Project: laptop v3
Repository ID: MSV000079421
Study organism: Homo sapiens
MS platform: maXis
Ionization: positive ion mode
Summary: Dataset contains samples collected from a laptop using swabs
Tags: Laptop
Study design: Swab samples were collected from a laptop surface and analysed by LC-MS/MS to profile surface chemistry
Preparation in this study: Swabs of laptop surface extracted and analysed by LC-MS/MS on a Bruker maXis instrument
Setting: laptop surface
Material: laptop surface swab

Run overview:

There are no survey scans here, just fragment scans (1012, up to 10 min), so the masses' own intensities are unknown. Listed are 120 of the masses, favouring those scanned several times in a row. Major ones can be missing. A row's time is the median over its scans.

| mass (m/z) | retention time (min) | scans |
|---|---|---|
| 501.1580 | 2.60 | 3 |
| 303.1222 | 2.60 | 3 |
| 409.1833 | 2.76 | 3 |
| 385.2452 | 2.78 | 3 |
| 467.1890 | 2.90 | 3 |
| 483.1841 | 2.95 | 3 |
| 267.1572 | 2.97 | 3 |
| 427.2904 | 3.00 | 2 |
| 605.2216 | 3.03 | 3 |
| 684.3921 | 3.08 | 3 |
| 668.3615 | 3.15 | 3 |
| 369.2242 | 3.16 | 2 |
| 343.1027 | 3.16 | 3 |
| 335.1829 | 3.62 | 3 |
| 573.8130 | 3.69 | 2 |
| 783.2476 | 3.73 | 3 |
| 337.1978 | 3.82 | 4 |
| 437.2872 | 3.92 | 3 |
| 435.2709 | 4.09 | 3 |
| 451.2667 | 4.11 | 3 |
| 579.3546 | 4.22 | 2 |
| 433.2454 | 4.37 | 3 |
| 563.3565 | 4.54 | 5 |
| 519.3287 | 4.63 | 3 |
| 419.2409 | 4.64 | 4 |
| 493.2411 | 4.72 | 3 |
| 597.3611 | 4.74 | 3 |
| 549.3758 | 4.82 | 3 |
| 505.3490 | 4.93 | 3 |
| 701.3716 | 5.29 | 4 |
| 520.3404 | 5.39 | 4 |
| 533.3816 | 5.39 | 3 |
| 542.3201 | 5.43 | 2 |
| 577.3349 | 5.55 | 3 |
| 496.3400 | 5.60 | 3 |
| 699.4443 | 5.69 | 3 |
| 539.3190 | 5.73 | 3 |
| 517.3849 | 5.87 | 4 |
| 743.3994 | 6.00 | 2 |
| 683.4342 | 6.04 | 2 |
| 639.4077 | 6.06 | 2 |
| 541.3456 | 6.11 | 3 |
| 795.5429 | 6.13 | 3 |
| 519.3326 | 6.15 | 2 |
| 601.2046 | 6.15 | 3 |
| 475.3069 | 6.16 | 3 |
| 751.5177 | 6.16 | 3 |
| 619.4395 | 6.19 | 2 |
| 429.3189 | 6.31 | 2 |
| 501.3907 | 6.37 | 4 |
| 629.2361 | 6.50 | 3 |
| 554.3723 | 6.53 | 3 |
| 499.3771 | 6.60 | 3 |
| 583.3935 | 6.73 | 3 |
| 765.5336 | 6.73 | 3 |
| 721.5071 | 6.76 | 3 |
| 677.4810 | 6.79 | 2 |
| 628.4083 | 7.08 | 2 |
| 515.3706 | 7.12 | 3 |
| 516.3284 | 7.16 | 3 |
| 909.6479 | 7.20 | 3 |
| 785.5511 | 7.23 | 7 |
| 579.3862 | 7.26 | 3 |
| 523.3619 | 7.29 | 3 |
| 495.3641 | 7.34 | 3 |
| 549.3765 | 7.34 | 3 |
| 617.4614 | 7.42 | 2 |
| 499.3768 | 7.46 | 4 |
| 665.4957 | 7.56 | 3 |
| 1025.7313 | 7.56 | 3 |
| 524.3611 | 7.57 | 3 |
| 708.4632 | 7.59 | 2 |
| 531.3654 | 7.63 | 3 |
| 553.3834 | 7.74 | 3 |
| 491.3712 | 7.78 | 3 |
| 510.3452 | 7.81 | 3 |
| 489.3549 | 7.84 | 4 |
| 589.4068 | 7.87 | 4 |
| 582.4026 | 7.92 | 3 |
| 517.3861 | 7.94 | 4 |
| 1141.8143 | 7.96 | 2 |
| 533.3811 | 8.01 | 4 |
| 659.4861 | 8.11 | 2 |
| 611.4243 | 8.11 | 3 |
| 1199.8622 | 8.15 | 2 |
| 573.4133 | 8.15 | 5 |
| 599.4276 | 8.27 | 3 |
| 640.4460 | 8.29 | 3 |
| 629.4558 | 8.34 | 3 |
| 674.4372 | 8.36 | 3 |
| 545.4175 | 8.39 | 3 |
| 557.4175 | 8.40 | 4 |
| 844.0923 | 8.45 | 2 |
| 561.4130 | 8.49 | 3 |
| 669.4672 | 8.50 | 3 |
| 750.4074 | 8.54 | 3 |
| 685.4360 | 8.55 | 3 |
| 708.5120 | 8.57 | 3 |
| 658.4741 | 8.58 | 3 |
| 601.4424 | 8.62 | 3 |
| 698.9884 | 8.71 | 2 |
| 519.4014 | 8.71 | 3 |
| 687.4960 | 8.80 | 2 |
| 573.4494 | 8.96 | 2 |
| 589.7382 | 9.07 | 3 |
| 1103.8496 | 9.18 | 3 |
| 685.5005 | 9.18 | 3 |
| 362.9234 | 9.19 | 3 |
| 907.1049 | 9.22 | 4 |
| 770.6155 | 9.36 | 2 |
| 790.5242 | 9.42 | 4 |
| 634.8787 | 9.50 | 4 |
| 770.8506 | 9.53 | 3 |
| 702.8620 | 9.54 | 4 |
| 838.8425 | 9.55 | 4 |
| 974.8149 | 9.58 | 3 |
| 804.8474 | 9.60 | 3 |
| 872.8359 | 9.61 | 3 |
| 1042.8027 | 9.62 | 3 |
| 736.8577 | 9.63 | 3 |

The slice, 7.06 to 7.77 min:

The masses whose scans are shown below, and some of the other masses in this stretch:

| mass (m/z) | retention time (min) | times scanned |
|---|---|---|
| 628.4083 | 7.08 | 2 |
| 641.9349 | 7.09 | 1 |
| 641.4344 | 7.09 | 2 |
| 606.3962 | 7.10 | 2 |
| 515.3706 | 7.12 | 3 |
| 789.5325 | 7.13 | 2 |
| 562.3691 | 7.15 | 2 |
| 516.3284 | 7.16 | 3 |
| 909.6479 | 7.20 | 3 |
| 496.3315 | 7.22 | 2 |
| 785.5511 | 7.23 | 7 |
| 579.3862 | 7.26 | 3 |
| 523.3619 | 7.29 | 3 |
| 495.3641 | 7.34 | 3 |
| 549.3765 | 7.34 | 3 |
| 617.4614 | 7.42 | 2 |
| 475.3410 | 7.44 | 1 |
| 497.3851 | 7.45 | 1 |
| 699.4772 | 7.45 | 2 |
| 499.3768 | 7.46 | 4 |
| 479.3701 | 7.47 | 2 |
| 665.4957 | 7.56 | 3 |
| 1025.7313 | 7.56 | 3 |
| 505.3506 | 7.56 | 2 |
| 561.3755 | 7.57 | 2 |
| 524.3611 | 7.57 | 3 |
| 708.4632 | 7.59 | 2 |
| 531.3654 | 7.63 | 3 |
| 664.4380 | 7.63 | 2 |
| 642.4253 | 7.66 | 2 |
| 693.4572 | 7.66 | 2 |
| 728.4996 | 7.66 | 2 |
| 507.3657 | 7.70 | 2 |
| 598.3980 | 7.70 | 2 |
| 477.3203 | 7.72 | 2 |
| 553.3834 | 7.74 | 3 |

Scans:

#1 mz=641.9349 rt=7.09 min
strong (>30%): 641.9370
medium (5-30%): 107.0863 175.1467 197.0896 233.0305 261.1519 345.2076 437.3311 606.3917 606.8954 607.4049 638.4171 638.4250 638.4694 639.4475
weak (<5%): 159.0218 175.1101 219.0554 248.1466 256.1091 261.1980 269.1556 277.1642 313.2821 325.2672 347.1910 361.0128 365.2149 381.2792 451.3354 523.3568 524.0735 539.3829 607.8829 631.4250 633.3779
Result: Losses from the precursor: H2O + NH3 to 606.8954. By mass alone: 107.0863 C8H11+. Formula: undetermined. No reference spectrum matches.

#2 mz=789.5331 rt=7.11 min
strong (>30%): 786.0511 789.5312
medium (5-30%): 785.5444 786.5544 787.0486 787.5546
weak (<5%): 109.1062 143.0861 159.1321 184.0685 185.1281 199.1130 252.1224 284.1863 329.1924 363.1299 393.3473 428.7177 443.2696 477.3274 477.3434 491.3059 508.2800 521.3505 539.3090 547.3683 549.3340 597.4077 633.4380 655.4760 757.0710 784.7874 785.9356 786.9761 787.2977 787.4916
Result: By mass alone: 143.0861 C11H11+. Formula: undetermined. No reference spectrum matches.

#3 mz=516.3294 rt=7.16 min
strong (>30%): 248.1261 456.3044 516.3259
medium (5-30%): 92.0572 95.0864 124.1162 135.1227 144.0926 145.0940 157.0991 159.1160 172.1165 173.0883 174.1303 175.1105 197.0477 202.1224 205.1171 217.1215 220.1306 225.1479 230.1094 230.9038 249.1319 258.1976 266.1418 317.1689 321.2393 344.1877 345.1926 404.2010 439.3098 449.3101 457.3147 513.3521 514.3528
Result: Best ion formula, uncertain: C28H47NNaO6+.
Fragment ions: 516.3259: precursor; 457.3147: C26H44NNaO4+•; 439.3098: C28H41NO3+•; 321.2393: C18H34NaO3+; 258.1976: C18H26O+•; 249.1319: C11H21O6+; 248.1261: C12H19NNaO3+; 230.1094: C18H14+•; 225.1479: C13H21O3+; 220.1306: C11H19NNaO2+; 217.1215: C14H17O2+; 202.1224: C13H16NO+; 197.0477: C12H7NO2+•; 175.1105: C12H15O+; 159.1160: C12H15+; 144.0926: C11H12+•; 95.0864: C7H11+

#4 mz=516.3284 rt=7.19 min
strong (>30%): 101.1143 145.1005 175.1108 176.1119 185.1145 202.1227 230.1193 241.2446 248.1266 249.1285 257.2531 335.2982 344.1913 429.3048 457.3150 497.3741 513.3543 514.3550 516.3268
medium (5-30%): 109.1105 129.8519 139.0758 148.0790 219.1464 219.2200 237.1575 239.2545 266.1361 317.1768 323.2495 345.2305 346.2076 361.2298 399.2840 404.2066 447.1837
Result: Best ion formula, uncertain: C28H47NNaO6+. This scan alone may not settle the call.

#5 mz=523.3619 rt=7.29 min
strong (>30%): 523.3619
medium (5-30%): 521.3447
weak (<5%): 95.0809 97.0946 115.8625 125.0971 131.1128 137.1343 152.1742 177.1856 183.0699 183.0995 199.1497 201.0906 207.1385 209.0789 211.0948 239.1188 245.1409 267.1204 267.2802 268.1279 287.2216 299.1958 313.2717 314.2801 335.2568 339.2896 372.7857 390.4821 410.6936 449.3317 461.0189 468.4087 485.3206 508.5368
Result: Best ion formula, uncertain: C28H52NaO7+. This scan alone may not settle the call.

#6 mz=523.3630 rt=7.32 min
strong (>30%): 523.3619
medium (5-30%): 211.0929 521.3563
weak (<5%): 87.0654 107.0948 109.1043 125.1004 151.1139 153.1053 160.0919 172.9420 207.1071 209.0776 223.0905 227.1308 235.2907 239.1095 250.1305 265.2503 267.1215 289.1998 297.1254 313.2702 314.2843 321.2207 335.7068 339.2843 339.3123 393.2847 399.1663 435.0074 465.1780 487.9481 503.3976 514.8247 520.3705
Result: Best ion formula, uncertain: C28H52NaO7+. This scan alone may not settle the call.

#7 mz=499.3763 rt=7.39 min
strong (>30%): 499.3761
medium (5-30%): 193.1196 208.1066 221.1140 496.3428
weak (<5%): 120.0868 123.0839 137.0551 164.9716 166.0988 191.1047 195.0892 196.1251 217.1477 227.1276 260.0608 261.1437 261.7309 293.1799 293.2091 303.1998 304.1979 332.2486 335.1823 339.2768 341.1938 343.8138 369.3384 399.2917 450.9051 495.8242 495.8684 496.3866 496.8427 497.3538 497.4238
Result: Best ion formula, uncertain: C30H52NaO4+. This scan alone may not settle the call.

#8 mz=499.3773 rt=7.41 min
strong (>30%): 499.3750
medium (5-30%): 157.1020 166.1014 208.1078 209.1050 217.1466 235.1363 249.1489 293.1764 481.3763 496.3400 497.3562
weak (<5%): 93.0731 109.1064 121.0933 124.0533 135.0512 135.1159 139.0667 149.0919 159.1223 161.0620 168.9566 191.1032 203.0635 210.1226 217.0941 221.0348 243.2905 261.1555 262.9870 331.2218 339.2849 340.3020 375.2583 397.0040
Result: Best ion formula, uncertain: C30H52NaO4+. This scan alone may not settle the call.

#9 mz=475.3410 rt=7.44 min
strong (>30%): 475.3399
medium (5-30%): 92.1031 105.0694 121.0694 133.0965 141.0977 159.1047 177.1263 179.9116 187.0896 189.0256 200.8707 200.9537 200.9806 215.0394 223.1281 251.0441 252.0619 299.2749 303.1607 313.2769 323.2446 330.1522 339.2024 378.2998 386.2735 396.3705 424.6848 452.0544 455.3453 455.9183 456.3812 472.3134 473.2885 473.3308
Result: Best ion formula, uncertain: C29H47O5+. Much of the strong signal is not assigned to this ion.

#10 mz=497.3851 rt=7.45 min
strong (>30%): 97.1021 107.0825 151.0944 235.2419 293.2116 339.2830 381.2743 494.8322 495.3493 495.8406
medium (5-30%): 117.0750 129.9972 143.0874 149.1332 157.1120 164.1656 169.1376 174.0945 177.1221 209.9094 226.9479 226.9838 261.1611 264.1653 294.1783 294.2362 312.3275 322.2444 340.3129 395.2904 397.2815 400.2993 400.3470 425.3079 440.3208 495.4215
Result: By mass alone: 149.1332 C11H17+, 97.1021 C7H13+. Formula: undetermined. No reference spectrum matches.

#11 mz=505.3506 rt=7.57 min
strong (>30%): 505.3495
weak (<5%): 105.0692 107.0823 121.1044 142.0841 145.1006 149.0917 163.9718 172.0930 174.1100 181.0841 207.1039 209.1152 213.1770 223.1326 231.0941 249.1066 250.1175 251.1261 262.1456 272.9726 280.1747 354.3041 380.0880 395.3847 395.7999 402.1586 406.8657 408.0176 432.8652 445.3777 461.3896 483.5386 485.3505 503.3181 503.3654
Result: Best ion formula, uncertain: C30H49O6+. This scan alone may not settle the call.

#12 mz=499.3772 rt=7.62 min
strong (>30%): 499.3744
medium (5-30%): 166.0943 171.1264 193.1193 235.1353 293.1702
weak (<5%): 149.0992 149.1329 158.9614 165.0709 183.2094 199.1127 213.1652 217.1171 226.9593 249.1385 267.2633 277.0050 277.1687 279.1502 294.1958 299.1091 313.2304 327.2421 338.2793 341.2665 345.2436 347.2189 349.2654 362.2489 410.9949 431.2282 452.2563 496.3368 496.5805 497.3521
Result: Best ion formula, uncertain: C30H52NaO4+. This scan alone may not settle the call.

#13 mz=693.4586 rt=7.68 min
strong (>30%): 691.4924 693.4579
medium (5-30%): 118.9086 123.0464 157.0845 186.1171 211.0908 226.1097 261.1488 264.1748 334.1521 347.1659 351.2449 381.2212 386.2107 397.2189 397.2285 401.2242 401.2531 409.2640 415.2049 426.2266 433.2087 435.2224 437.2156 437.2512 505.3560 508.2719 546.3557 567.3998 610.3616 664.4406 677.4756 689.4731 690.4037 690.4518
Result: Best ion formula, uncertain: C37H66NaO10+. This scan alone may not settle the call.

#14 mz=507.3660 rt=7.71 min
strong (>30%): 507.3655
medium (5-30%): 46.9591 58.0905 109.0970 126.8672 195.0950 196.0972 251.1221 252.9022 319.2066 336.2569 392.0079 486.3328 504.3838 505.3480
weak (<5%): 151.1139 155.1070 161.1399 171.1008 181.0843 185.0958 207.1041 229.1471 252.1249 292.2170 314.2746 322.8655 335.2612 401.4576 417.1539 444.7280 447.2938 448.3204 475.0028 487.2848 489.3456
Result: By mass alone: 161.1399 C6H17N4O+, 155.1070 C9H15O2+. Formula: undetermined. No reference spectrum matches.

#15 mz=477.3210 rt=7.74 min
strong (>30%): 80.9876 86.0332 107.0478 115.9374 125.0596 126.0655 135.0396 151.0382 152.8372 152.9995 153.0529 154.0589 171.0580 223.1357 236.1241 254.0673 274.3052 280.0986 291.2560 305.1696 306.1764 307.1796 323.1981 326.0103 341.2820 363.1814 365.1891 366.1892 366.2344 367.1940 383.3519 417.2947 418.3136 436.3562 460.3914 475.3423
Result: Best ion formula, uncertain: C28H45O6+. This scan alone may not settle the call.

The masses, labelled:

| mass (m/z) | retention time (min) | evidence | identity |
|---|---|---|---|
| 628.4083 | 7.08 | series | likely a PEG-type polymer or detergent, in a series with steps of C2H4O |
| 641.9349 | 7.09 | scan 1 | unassigned |
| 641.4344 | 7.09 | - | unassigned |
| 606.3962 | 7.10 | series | likely a PEG-type polymer or detergent, in a series with steps of C2H4O |
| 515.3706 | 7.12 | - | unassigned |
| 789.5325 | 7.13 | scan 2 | unassigned |
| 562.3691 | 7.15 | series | likely a PEG-type polymer or detergent, in a series with steps of C2H4O |
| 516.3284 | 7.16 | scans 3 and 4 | tentatively C28H47NNaO6+ |
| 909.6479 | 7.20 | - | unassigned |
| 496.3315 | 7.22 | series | likely a PEG-type polymer or detergent, in a series with steps of C2H4O |
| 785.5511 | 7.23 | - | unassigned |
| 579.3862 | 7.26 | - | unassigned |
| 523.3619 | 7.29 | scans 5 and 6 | tentatively C28H52NaO7+ |
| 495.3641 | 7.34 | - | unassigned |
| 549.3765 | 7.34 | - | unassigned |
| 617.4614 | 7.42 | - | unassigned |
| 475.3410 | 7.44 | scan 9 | tentatively C29H47O5+ (the spectrum may be mixed) |
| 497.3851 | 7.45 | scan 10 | unassigned |
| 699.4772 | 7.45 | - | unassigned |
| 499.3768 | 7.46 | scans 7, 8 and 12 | tentatively C30H52NaO4+ |
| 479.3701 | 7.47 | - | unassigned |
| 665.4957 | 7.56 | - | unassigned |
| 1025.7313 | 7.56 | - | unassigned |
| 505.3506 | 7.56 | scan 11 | tentatively C30H49O6+ |
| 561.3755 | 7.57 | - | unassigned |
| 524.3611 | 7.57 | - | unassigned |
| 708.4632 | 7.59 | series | likely a PEG-type polymer or detergent, in a series with steps of C2H4O |
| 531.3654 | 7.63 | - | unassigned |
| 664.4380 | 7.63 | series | likely a PEG-type polymer or detergent, in a series with steps of C2H4O |
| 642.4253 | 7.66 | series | likely a PEG-type polymer or detergent, in a series with steps of C2H4O |
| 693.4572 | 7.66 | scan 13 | tentatively C37H66NaO10+ |
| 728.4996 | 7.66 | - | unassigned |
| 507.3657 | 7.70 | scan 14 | unassigned |
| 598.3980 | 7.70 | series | likely a PEG-type polymer or detergent, in a series with steps of C2H4O |
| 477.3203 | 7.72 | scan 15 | tentatively C28H45O6+ |
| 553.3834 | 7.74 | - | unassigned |